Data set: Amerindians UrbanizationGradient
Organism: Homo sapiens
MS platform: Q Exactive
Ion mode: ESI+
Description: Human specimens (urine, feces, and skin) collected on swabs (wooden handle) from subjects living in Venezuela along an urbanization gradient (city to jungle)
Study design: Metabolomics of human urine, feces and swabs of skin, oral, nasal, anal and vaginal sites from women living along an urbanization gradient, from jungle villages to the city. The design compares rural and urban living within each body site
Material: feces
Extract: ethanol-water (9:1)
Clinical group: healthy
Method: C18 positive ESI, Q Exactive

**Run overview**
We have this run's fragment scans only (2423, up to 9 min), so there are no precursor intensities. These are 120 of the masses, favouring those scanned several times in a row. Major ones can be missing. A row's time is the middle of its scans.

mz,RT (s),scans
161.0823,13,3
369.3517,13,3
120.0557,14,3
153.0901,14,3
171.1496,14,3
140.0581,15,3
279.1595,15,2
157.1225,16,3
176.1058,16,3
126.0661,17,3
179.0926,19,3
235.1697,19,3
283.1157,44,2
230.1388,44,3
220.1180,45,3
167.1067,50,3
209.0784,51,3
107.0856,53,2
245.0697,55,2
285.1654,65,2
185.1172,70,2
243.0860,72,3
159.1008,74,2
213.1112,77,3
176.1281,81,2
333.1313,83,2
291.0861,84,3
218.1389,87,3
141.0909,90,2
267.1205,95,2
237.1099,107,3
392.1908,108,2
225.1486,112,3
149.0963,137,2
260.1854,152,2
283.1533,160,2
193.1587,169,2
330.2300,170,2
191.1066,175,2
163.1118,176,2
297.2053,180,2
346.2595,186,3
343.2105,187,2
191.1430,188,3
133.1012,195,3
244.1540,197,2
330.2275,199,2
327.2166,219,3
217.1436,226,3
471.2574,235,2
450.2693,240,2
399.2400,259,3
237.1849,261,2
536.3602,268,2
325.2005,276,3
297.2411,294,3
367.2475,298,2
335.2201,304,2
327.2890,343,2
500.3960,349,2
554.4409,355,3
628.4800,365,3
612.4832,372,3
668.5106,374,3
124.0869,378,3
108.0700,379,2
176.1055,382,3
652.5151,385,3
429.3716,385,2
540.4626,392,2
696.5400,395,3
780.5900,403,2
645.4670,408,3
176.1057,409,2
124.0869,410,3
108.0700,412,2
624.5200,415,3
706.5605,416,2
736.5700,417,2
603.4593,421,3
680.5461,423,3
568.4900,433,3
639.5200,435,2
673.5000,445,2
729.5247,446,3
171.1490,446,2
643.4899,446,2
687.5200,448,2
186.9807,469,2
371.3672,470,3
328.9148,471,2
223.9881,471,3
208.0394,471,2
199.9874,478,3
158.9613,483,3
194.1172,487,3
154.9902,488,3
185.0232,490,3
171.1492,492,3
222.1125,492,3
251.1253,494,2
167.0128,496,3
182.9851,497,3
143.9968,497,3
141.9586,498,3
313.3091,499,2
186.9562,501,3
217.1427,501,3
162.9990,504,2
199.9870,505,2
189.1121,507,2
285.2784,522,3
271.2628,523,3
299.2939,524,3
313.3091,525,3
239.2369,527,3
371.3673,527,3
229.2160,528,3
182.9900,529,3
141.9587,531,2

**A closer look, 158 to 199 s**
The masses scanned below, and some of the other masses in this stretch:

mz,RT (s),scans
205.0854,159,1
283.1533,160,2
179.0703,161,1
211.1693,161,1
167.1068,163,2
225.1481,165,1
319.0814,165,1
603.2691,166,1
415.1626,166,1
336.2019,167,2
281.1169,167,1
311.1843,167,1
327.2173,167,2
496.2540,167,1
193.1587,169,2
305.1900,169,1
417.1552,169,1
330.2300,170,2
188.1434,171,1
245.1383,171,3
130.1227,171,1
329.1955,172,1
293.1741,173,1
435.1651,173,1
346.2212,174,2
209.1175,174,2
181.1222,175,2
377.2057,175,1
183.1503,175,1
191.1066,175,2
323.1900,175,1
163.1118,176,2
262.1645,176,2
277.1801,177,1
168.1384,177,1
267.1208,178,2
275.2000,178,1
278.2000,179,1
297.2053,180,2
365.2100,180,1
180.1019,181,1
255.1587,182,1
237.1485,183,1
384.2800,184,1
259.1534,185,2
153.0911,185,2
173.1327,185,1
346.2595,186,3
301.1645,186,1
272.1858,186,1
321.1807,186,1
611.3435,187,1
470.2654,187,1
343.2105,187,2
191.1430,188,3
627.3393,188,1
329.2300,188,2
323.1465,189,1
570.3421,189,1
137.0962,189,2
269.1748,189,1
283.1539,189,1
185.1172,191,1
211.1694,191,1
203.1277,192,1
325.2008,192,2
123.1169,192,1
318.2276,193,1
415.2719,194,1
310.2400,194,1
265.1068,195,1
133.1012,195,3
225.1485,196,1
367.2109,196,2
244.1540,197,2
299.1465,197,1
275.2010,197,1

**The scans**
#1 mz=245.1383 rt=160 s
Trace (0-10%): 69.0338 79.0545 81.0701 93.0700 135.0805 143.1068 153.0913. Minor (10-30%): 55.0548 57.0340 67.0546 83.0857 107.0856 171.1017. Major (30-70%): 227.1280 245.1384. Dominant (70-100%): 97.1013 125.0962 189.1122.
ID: Composition C12H21O5+; not identified further.
Peak formulas, by exact mass:
- 245.1384 precursor
- 227.1280 C12H19O4+ loss of H2O
- 189.1122 C9H17O4+ loss of C3H4O
- 171.1017 C9H15O3+ loss of C3H6O2
- 153.0913 C9H13O2+ loss of C3H8O3
- 143.1068 C8H15O2+
- 135.0805 C9H11O+
- 107.0856 C8H11+
- 97.1013 C7H13+
- 93.0700 C7H9+
- 83.0857 C6H11+
- 81.0701 C6H9+
- 79.0545 C6H7+
- 69.0338 C4H5O+
- 67.0546 C5H7+
- 57.0340 C3H5O+
- 55.0548 C4H7+

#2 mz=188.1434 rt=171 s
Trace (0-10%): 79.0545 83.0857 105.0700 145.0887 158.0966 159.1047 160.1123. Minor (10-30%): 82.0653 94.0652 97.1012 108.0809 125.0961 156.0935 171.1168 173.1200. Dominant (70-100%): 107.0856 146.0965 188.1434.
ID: Composition C13H18N+; not identified further.
Peak formulas, by exact mass:
- 188.1434 precursor
- 173.1200 C12H15N+•
- 171.1168 C13H15+ loss of NH3
- 160.1123 C11H14N+ loss of C2H4
- 158.0966 C11H12N+ loss of C2H6
- 156.0935 C12H12+•
- 146.0965 C10H12N+ loss of C3H6
- 145.0887 C10H11N+•
- 108.0809 C7H10N+ loss of C6H8
- 107.0856 C8H11+ loss of C5H7N
- 105.0700 C8H9+ loss of C5H9N
- 97.1012 C7H13+ loss of C6H5N
- 94.0652 C6H8N+ loss of C7H10
- 83.0857 C6H11+
- 82.0653 C5H8N+
- 79.0545 C6H7+

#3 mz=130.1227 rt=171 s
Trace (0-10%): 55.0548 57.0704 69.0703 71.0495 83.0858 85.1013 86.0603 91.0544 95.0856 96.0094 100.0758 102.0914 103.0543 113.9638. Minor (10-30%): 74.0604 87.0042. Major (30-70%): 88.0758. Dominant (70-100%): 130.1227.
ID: Ion C7H16NO+, likely [M+H]+ of C7H15NO; structure open.
Peak formulas, by exact mass:
- 130.1227 precursor
- 102.0914 C5H12NO+ loss of C2H4
- 100.0758 C5H10NO+ loss of C2H6
- 95.0856 C7H11+ loss of H2O + NH3
- 88.0758 C4H10NO+ loss of C3H6
- 86.0603 C4H8NO+ loss of C3H8
- 85.1013 C6H13+ loss of CH3NO
- 83.0858 C6H11+ loss of CH5NO
- 74.0604 C3H8NO+ loss of C4H8
- 71.0495 C4H7O+ loss of C3H9N
- 69.0703 C5H9+ loss of C2H7NO
- 57.0704 C4H9+ loss of C3H7NO
- 55.0548 C4H7+ loss of C3H9NO
Structure candidates for C7H15NO [M+H]+, most likely first:
- Heptanamide, CCCCCCC(N)=O (0.45)
- other (0.55)

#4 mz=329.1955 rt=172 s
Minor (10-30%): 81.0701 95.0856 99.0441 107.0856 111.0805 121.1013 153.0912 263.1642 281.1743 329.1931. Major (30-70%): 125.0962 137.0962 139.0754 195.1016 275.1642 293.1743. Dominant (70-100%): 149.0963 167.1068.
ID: Composition C17H29O6+; not identified further.
Peak formulas, by exact mass:
- 329.1931 precursor
- 293.1743 C17H25O4+ loss of 2 H2O
- 281.1743 C16H25O4+ loss of CH4O2
- 275.1642 C17H23O3+ loss of 3 H2O
- 263.1642 C16H23O3+
- 195.1016 C11H15O3+
- 167.1068 C10H15O2+
- 153.0912 C9H13O2+
- 149.0963 C10H13O+
- 139.0754 C8H11O2+
- 137.0962 C9H13O+
- 111.0805 C7H11O+
- 107.0856 C8H11+
- 99.0441 C5H7O2+
- 95.0856 C7H11+
- 81.0701 C6H9+

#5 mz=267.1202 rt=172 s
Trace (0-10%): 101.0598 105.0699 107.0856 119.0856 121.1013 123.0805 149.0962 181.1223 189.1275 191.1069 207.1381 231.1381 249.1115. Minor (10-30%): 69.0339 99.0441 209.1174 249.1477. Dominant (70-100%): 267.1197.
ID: Ion formula probably C12H20NaO5+.
Peak formulas, by exact mass:
- 267.1197 precursor
- 209.1174 C12H17O3+
- 191.1069 C12H15O2+
- 181.1223 C11H17O2+ loss of CH3NaO3
- 149.0962 C10H13O+
- 119.0856 C9H11+
- 107.0856 C8H11+
- 105.0699 C8H9+
- 101.0598 C5H9O2+
- 99.0441 C5H7O2+
- 69.0339 C4H5O+

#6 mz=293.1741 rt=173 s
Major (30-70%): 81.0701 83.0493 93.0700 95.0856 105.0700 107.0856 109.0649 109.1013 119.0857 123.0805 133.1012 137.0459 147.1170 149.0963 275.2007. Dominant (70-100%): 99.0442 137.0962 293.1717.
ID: Precursor loses C6H10O4 to 147.1170. Fragments with one fitting formula: 149.0963 C10H13O+, 147.1170 C11H15+, 119.0857 C9H11+, 109.1013 C8H13+, 107.0856 C8H11+, 105.0700 C8H9+, 95.0856 C7H11+, 93.0700 C7H9+, 83.0493 C5H7O+, 81.0701 C6H9+. Formula candidates: C17H25O4+ 0.47. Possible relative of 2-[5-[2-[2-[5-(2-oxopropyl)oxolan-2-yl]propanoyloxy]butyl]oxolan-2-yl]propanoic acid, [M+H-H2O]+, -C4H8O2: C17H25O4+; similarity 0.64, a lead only.

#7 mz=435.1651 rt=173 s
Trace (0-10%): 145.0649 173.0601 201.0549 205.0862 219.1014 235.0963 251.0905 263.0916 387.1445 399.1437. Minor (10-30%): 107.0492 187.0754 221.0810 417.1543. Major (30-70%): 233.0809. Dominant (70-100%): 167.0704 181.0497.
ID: Ion C22H27O9+, likely [M+H]+ of C22H26O9; structure open. Likely class: Furanoid lignans.
Peak formulas, by exact mass:
- 417.1543 C22H25O8+ loss of H2O
- 399.1437 C22H23O7+ loss of 2 H2O
- 387.1445 C21H23O7+ loss of CH4O2
- 263.0916 C14H15O5+
- 251.0905 C13H15O5+
- 235.0963 C13H15O4+
- 233.0809 C13H13O4+
- 221.0810 C12H13O4+
- 219.1014 C13H15O3+
- 205.0862 C12H13O3+
- 201.0549 C12H9O3+
- 187.0754 C12H11O2+
- 181.0497 C9H9O4+
- 173.0601 C11H9O2+
- 167.0704 C9H11O3+
- 145.0649 C10H9O+
- 107.0492 C7H7O+
Structure candidates for C22H26O9 [M+H]+, most likely first:
- Ciwujiatone, COc1cc(C(=O)C2COC(c3cc(OC)c(O)c(OC)c3)C2CO)cc(OC)c1O (0.45)
- COc1cc(C2OCC3C2COC3(O)c2cc(OC)c(O)c(OC)c2)cc(OC)c1O (in silico) (0.03)
- other (0.52)

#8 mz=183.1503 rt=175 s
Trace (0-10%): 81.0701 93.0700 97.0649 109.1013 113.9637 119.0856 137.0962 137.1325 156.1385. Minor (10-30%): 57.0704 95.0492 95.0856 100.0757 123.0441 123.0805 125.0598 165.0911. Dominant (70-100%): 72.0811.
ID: Ion C10H19N2O+, likely [M+H]+ of C10H18N2O; structure open.
Peak formulas, by exact mass:
- 156.1385 C9H18NO+ loss of HCN
- 137.0962 C9H13O+ loss of CH6N2
- 119.0856 C9H11+
- 109.1013 C8H13+ loss of C2H6N2O
- 100.0757 C5H10NO+ loss of C5H9N
- 97.0649 C6H9O+ loss of C4H10N2
- 95.0856 C7H11+ loss of C3H8N2O
- 95.0492 C6H7O+ loss of C4H12N2
- 93.0700 C7H9+ loss of C3H10N2O
- 81.0701 C6H9+
- 72.0811 C4H10N+
- 57.0704 C4H9+

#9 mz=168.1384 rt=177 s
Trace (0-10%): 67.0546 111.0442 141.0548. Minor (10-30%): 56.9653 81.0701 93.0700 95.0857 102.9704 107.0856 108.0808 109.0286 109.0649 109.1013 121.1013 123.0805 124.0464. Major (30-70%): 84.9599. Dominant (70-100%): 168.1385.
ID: Composition C10H18NO+; not identified further.
Peak formulas, by exact mass:
- 168.1385 precursor
- 109.1013 C8H13+ loss of C2H5NO
- 109.0649 C7H9O+ loss of C3H9N
- 107.0856 C8H11+ loss of C2H7NO
- 95.0857 C7H11+ loss of C3H7NO
- 93.0700 C7H9+ loss of C3H9NO
- 81.0701 C6H9+ loss of C4H9NO
- 67.0546 C5H7+

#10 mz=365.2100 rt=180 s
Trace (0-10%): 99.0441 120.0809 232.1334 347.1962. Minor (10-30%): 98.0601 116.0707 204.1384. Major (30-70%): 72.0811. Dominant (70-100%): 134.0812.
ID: Fragments with one fitting formula: 134.0812 C5H12NO3+, 116.0707 C5H10NO2+, 72.0811 C4H10N+. Formula candidates: C16H33N2O5S+ 0.21.

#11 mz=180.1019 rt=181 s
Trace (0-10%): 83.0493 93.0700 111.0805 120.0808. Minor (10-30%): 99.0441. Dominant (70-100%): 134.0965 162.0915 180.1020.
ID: Ion C10H14NO2+, likely [M+H]+ of C10H13NO2; structure open.
Peak formulas, by exact mass:
- 180.1020 precursor
- 162.0915 C10H12NO+ loss of H2O
- 134.0965 C9H12N+ loss of CH2O2
- 120.0808 C8H10N+ loss of C2H4O2
- 111.0805 C7H11O+ loss of C3H3NO
- 99.0441 C5H7O2+ loss of C5H7N
- 93.0700 C7H9+ loss of C3H5NO2
- 83.0493 C5H7O+ loss of C5H7NO

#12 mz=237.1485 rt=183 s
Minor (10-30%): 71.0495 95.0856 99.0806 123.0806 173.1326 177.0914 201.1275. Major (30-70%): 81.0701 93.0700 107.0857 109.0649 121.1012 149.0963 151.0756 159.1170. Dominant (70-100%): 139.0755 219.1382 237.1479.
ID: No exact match. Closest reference: Dihydroartemisinin, CC1CCC2C(C)C(O)OC3OC4(C)CCC1C32OO4 ([M+H-2H2O]+ 249.1485), shifted by -12.0000 (-C). Ion formula C14H21O3+. The link is tentative.
Peak formulas, by exact mass:
- 237.1479 precursor
- 219.1382 C14H19O2+ loss of H2O
- 201.1275 C14H17O+ loss of 2 H2O
- 173.1326 C13H17+ loss of CH2O2 + H2O
- 159.1170 C12H15+ loss of C2H6O3
- 151.0756 C9H11O2+ loss of C5H10O
- 149.0963 C10H13O+ loss of C4H8O2
- 139.0755 C8H11O2+ loss of C6H10O
- 109.0649 C7H9O+
- 107.0857 C8H11+
- 95.0856 C7H11+
- 93.0700 C7H9+
- 81.0701 C6H9+
- 71.0495 C4H7O+

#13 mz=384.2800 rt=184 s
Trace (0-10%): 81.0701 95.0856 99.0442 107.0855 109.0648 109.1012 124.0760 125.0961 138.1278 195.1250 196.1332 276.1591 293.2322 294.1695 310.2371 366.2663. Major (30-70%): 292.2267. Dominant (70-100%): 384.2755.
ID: Fragments with one fitting formula: 138.1278 C9H16N+, 124.0760 C7H10NO+, 109.1012 C8H13+, 107.0855 C8H11+, 95.0856 C7H11+, 81.0701 C6H9+.

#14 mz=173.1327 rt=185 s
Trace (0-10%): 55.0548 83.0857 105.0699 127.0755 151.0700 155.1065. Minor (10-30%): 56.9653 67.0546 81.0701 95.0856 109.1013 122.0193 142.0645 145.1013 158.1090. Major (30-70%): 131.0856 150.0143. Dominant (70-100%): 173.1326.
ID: Composition C13H17+; not identified further.
Peak formulas, by exact mass:
- 173.1326 precursor
- 158.1090 C12H14+•
- 145.1013 C11H13+ loss of C2H4
- 131.0856 C10H11+ loss of C3H6
- 109.1013 C8H13+ loss of C5H4
- 105.0699 C8H9+ loss of C5H8
- 95.0856 C7H11+ loss of C6H6
- 83.0857 C6H11+ loss of C7H6
- 81.0701 C6H9+ loss of C7H8
- 67.0546 C5H7+
- 55.0548 C4H7+

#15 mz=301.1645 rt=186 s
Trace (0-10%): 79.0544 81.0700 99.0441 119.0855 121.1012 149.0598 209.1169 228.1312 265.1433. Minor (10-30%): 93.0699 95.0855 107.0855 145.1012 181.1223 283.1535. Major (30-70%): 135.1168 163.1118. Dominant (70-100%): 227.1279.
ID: Ion C15H25O6+, likely [M+H]+ of C15H24O6; structure open.
Peak formulas, by exact mass:
- 283.1535 C15H23O5+ loss of H2O
- 265.1433 C15H21O4+ loss of 2 H2O
- 227.1279 C12H19O4+ loss of C3H6O2
- 209.1169 C12H17O3+ loss of C3H8O3
- 181.1223 C11H17O2+
- 163.1118 C11H15O+
- 149.0598 C9H9O2+
- 145.1012 C11H13+
- 119.0855 C9H11+
- 107.0855 C8H11+
- 99.0441 C5H7O2+
- 95.0855 C7H11+
- 93.0699 C7H9+
- 81.0700 C6H9+
- 79.0544 C6H7+

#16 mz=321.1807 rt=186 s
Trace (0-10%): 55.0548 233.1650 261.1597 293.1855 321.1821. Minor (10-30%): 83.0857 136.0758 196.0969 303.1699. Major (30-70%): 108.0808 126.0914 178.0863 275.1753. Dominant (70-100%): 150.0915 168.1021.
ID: Ion C17H25N2O4+, likely [M+H]+ of C17H24N2O4; structure open.
Peak formulas, by exact mass:
- 321.1821 precursor
- 303.1699 C17H23N2O3+ loss of H2O
- 293.1855 C16H25N2O3+ loss of CO
- 275.1753 C16H23N2O2+ loss of CH2O2
- 261.1597 C15H21N2O2+ loss of C2H4O2
- 233.1650 C14H21N2O+ loss of C3H4O3
- 196.0969 C10H14NO3+
- 178.0863 C10H12NO2+
- 168.1021 C9H14NO2+
- 150.0915 C9H12NO+
- 136.0758 C8H10NO+
- 126.0914 C7H12NO+
- 108.0808 C7H10N+
- 83.0857 C6H11+
- 55.0548 C4H7+

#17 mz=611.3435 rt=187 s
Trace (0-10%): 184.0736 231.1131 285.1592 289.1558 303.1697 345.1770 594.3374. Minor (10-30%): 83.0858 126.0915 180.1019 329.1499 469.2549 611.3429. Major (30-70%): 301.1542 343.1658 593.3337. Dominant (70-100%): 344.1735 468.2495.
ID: Ion C33H47N4O7+, likely [M+H]+ of C33H46N4O7; structure open. Likely class: Tetrapyrroles and derivatives.
Peak formulas, by exact mass:
- 611.3429 precursor
- 593.3337 C33H45N4O6+ loss of H2O
- 468.2495 C26H34N3O5+
- 344.1735 C19H24N2O4+•
- 343.1658 C19H23N2O4+
- 329.1499 C18H21N2O4+
- 303.1697 C17H23N2O3+
- 301.1542 C17H21N2O3+
- 289.1558 C16H21N2O3+
- 285.1592 C17H21N2O2+
- 231.1131 C13H15N2O2+
- 180.1019 C10H14NO2+
- 126.0915 C7H12NO+
- 83.0858 C6H11+

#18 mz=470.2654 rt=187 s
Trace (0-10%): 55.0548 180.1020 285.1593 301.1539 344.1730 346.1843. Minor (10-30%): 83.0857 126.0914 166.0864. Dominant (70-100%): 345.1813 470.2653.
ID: Ion formula probably C26H36N3O5+. May be an in-source fragment.
Peak formulas, by exact mass:
- 470.2653 precursor
- 345.1813 C19H25N2O4+
- 301.1539 C17H21N2O3+
- 285.1593 C17H21N2O2+
- 180.1020 C10H14NO2+
- 166.0864 C9H12NO2+
- 126.0914 C7H12NO+
- 83.0857 C6H11+
- 55.0548 C4H7+

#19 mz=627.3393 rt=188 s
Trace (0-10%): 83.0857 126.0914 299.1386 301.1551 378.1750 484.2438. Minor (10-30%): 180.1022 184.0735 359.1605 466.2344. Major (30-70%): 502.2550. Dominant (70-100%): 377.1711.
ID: Ion formula probably C33H47N4O8+.
Peak formulas, by exact mass:
- 502.2550 C26H36N3O7+
- 484.2438 C26H34N3O6+
- 466.2344 C26H32N3O5+
- 377.1711 C19H25N2O6+
- 359.1605 C19H23N2O5+
- 301.1551 C17H21N2O3+
- 299.1386 C17H19N2O3+
- 180.1022 C10H14NO2+
- 126.0914 C7H12NO+
- 83.0857 C6H11+

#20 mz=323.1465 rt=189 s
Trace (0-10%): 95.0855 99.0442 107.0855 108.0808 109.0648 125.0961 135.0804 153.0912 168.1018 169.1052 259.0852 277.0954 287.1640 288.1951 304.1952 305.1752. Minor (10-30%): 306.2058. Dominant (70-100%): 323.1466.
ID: Appears at about the same time as scan 15, and the two masses fit one molecule, C15H24O6, as [M+H]+ there and [M+Na]+ here. The ion is then C15H24NaO6+.

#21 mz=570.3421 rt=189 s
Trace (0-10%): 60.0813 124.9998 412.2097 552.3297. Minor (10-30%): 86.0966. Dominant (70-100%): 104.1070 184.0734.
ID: A weak lead: LPC 18:1;O3, C26H52NO10P, [M+H]+.
Peak formulas, by exact mass:
- 552.3297 C26H51NO9P+ loss of H2O
- 412.2097 C17H35NO8P+
- 184.0734 C5H15NO4P+
- 124.9998 C2H6O4P+
- 104.1070 C5H14NO+
- 86.0966 C5H12N+
- 60.0813 C3H10N+

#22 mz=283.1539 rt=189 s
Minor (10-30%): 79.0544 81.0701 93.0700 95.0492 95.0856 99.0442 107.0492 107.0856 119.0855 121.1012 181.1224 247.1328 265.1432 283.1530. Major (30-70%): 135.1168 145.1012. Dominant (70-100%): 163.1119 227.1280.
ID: Appears at about the same time as scan 15, and the two masses fit one molecule, C15H24O6, as [M+H]+ there and [M+H-H2O]+ here. The ion is then C15H23O5+.
Peak formulas, by exact mass:
- 283.1530 precursor
- 265.1432 C15H21O4+ loss of H2O
- 247.1328 C15H19O3+ loss of 2 H2O
- 227.1280 C12H19O4+ loss of C3H4O
- 181.1224 C11H17O2+
- 163.1119 C11H15O+
- 145.1012 C11H13+
- 119.0855 C9H11+
- 107.0856 C8H11+
- 107.0492 C7H7O+
- 99.0442 C5H7O2+
- 95.0856 C7H11+
- 95.0492 C6H7O+
- 93.0700 C7H9+
- 81.0701 C6H9+
- 79.0544 C6H7+

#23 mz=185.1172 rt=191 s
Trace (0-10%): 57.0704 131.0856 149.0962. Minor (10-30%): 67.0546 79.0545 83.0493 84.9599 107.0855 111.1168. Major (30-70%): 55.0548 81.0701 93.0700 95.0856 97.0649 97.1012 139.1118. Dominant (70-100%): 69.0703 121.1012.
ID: Ion C10H17O3+, likely [M+H]+ of C10H16O3; structure open.
Peak formulas, by exact mass:
- 149.0962 C10H13O+ loss of 2 H2O
- 139.1118 C9H15O+ loss of CH2O2
- 131.0856 C10H11+ loss of 3 H2O
- 111.1168 C8H15+ loss of C2H2O3
- 107.0855 C8H11+ loss of C2H6O3
- 97.1012 C7H13+ loss of C3H4O3
- 97.0649 C6H9O+ loss of C4H8O2
- 95.0856 C7H11+ loss of C3H6O3
- 93.0700 C7H9+ loss of C3H8O3
- 83.0493 C5H7O+
- 81.0701 C6H9+
- 79.0545 C6H7+
- 69.0703 C5H9+
- 67.0546 C5H7+
- 57.0704 C4H9+
- 55.0548 C4H7+
Structure candidates, most likely first:
- Sebacic acid, O=C(O)CCCCCCCCC(=O)O as [M+H-H2O]+ (0.18)
- oxacycloundecane-2,11-dione, O=C1CCCCCCCCC(=O)O1 as [M+H]+ (0.03)
- other (0.79)

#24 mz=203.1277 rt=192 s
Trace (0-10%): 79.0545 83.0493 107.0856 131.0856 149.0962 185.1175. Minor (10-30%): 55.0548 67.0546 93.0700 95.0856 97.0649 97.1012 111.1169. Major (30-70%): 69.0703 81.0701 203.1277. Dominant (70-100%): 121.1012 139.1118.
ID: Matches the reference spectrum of Sebacic acid. Formula C10H18O4, ion [M+H]+, structure O=C(O)CCCCCCCCC(=O)O. In shorthand, FA 10:1;O2. Compound class: Lipids and lipid-like molecules > Fatty Acyls.
Peak formulas, by exact mass:
- 203.1277 precursor
- 149.0962 C10H13O+ loss of 3 H2O
- 139.1118 C9H15O+ loss of CH2O2 + H2O
- 131.0856 C10H11+
- 111.1169 C8H15+ loss of C2H4O4
- 107.0856 C8H11+
- 97.1012 C7H13+
- 97.0649 C6H9O+
- 95.0856 C7H11+
- 93.0700 C7H9+
- 83.0493 C5H7O+
- 81.0701 C6H9+
- 79.0545 C6H7+
- 69.0703 C5H9+
- 67.0546 C5H7+
- 55.0548 C4H7+

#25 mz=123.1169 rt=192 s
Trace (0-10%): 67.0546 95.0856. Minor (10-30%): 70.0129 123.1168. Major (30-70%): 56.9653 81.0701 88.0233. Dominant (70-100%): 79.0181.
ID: Ion formula probably C9H15+. Some main peaks are unassigned, so the spectrum may be mixed.

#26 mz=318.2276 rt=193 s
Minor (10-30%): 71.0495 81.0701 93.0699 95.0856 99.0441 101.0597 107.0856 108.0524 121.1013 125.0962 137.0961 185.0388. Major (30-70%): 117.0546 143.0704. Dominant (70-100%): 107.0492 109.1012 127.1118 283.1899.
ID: Ion formula probably C16H32NO5+. Another ion of the same compound would help confirm this.
Peak formulas, by exact mass:
- 283.1899 C16H27O4+ loss of H2O + NH3
- 143.0704 C7H11O3+
- 137.0961 C9H13O+
- 127.1118 C8H15O+
- 117.0546 C5H9O3+
- 109.1012 C8H13+
- 107.0856 C8H11+
- 107.0492 C7H7O+
- 101.0597 C5H9O2+
- 99.0441 C5H7O2+
- 95.0856 C7H11+
- 93.0699 C7H9+
- 81.0701 C6H9+
- 71.0495 C4H7O+

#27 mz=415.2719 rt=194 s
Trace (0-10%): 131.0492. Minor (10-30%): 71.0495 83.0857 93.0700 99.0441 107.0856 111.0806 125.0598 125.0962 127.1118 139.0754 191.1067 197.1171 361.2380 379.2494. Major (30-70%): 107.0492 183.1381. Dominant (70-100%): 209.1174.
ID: Precursor loses 2 H2O to 379.2494. Fragments with one fitting formula: 111.0806 C7H11O+, 107.0856 C8H11+, 93.0700 C7H9+, 83.0857 C6H11+, 71.0495 C4H7O+.

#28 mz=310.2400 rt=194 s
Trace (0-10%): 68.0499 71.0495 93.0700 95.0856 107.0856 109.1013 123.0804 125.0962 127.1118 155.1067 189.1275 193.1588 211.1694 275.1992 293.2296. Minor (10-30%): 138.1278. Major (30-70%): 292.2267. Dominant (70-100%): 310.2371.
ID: Ion C18H32NO3+, likely [M+H]+ of C18H31NO3; structure open.
Peak formulas, by exact mass:
- 310.2371 precursor
- 292.2267 C18H30NO2+ loss of H2O
- 275.1992 C18H27O2+ loss of H2O + NH3
- 211.1694 C13H23O2+ loss of C5H9NO
- 193.1588 C13H21O+
- 155.1067 C9H15O2+
- 138.1278 C9H16N+
- 127.1118 C8H15O+
- 109.1013 C8H13+
- 107.0856 C8H11+
- 95.0856 C7H11+
- 93.0700 C7H9+
- 71.0495 C4H7O+
- 68.0499 C4H6N+

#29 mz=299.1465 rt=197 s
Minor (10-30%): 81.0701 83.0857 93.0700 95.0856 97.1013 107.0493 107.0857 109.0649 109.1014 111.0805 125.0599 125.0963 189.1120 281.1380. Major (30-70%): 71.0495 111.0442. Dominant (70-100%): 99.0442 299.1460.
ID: Fragments with one fitting formula: 109.1014 C8H13+, 107.0857 C8H11+, 97.1013 C7H13+, 95.0856 C7H11+, 93.0700 C7H9+, 83.0857 C6H11+, 81.0701 C6H9+, 71.0495 C4H7O+. Formula candidates: C13H24NaO6+ 0.32.

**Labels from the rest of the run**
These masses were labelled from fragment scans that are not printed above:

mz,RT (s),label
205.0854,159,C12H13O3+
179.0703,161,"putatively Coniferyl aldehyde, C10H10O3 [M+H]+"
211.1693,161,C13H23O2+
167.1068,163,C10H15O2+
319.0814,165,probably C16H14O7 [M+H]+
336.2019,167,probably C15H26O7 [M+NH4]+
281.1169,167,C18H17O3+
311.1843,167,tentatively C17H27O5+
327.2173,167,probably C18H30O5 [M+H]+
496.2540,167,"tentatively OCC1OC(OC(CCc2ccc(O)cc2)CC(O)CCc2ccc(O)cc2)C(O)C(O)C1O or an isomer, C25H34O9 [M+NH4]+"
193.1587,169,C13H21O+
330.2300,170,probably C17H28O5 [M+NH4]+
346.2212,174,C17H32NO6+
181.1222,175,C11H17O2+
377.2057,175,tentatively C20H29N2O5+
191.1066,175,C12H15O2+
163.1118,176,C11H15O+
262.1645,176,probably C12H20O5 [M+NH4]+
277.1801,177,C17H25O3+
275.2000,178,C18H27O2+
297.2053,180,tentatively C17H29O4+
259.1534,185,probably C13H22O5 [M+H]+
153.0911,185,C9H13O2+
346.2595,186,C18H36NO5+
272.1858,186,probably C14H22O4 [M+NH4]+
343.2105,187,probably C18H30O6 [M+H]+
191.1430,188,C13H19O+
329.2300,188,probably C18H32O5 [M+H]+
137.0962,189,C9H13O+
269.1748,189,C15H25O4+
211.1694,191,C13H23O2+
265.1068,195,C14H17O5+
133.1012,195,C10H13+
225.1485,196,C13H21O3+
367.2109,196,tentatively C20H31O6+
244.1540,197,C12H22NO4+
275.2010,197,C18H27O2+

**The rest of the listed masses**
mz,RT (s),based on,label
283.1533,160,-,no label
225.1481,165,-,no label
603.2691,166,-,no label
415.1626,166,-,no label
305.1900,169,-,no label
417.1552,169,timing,probably [M+H-H2O]+ of the molecule that gives 435.1651 (C22H26O9)
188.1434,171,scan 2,C13H18N+
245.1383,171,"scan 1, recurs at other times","C12H21O5+ (perhaps background, or a peak's tail)"
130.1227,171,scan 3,probably C7H15NO [M+H]+
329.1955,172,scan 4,C17H29O6+
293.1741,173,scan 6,no label
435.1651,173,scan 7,probably C22H26O9 [M+H]+
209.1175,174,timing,probably [M+H-2H2O]+ of the molecule that gives 262.1645 (C12H20O5)
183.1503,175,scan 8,probably C10H18N2O [M+H]+
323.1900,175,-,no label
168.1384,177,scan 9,C10H18NO+
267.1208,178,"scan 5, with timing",probably [M+Na]+ of the molecule that gives 262.1645 (C12H20O5)
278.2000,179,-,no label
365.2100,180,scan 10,no label
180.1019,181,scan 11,probably C10H13NO2 [M+H]+
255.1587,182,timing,probably [M+H]+ of the molecule that gives 272.1858 (C14H22O4)
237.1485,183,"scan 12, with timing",probably [M+H-H2O]+ of the molecule that gives 272.1858 (C14H22O4)
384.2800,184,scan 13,no label
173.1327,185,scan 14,C13H17+
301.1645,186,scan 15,probably C15H24O6 [M+H]+
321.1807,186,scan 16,probably C17H24N2O4 [M+H]+
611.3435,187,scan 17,probably C33H46N4O7 [M+H]+
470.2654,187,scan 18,tentatively C26H36N3O5+
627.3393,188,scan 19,tentatively C33H47N4O8+
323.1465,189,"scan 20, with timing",probably [M+Na]+ of the molecule that gives 301.1645 (C15H24O6)
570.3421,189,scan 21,"tentatively LPC 18:1;O3, C26H52NO10P [M+H]+"
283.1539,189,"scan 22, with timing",probably [M+H-H2O]+ of the molecule that gives 301.1645 (C15H24O6)
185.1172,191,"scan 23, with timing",probably [M+H-H2O]+ of the molecule that gives 203.1277 (putatively Sebacic acid)
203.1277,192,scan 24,"putatively Sebacic acid, C10H18O4 [M+H]+"
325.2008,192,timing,probably [M+H-H2O]+ of the molecule that gives 343.2105 (C18H30O6)
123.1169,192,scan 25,tentatively C9H15+ (the spectrum may be mixed)
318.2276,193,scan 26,tentatively C16H32NO5+
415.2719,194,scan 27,no label
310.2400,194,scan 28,probably C18H31NO3 [M+H]+
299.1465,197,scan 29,no label

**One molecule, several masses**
- At 173 s, 2 masses probably come from one molecule, C22H26O9: 435.1651 [M+H]+ and 417.1552 [M+H-H2O]+.
- At 176 s, 3 masses probably come from one molecule, C12H20O5: 262.1645 [M+NH4]+, 267.1208 [M+Na]+ and 209.1175 [M+H-2H2O]+.
- At 186 s, 3 masses probably come from one molecule, C15H24O6: 301.1645 [M+H]+, 323.1465 [M+Na]+ and 283.1539 [M+H-H2O]+.
- At 186 s, 3 masses probably come from one molecule, C14H22O4: 272.1858 [M+NH4]+, 255.1587 [M+H]+ and 237.1485 [M+H-H2O]+.
- At 187 s, 2 masses probably come from one molecule, C18H30O6: 343.2105 [M+H]+ and 325.2008 [M+H-H2O]+.
- At 192 s, 2 masses probably come from one molecule, putatively Sebacic acid (C10H18O4): 203.1277 [M+H]+ and 185.1172 [M+H-H2O]+.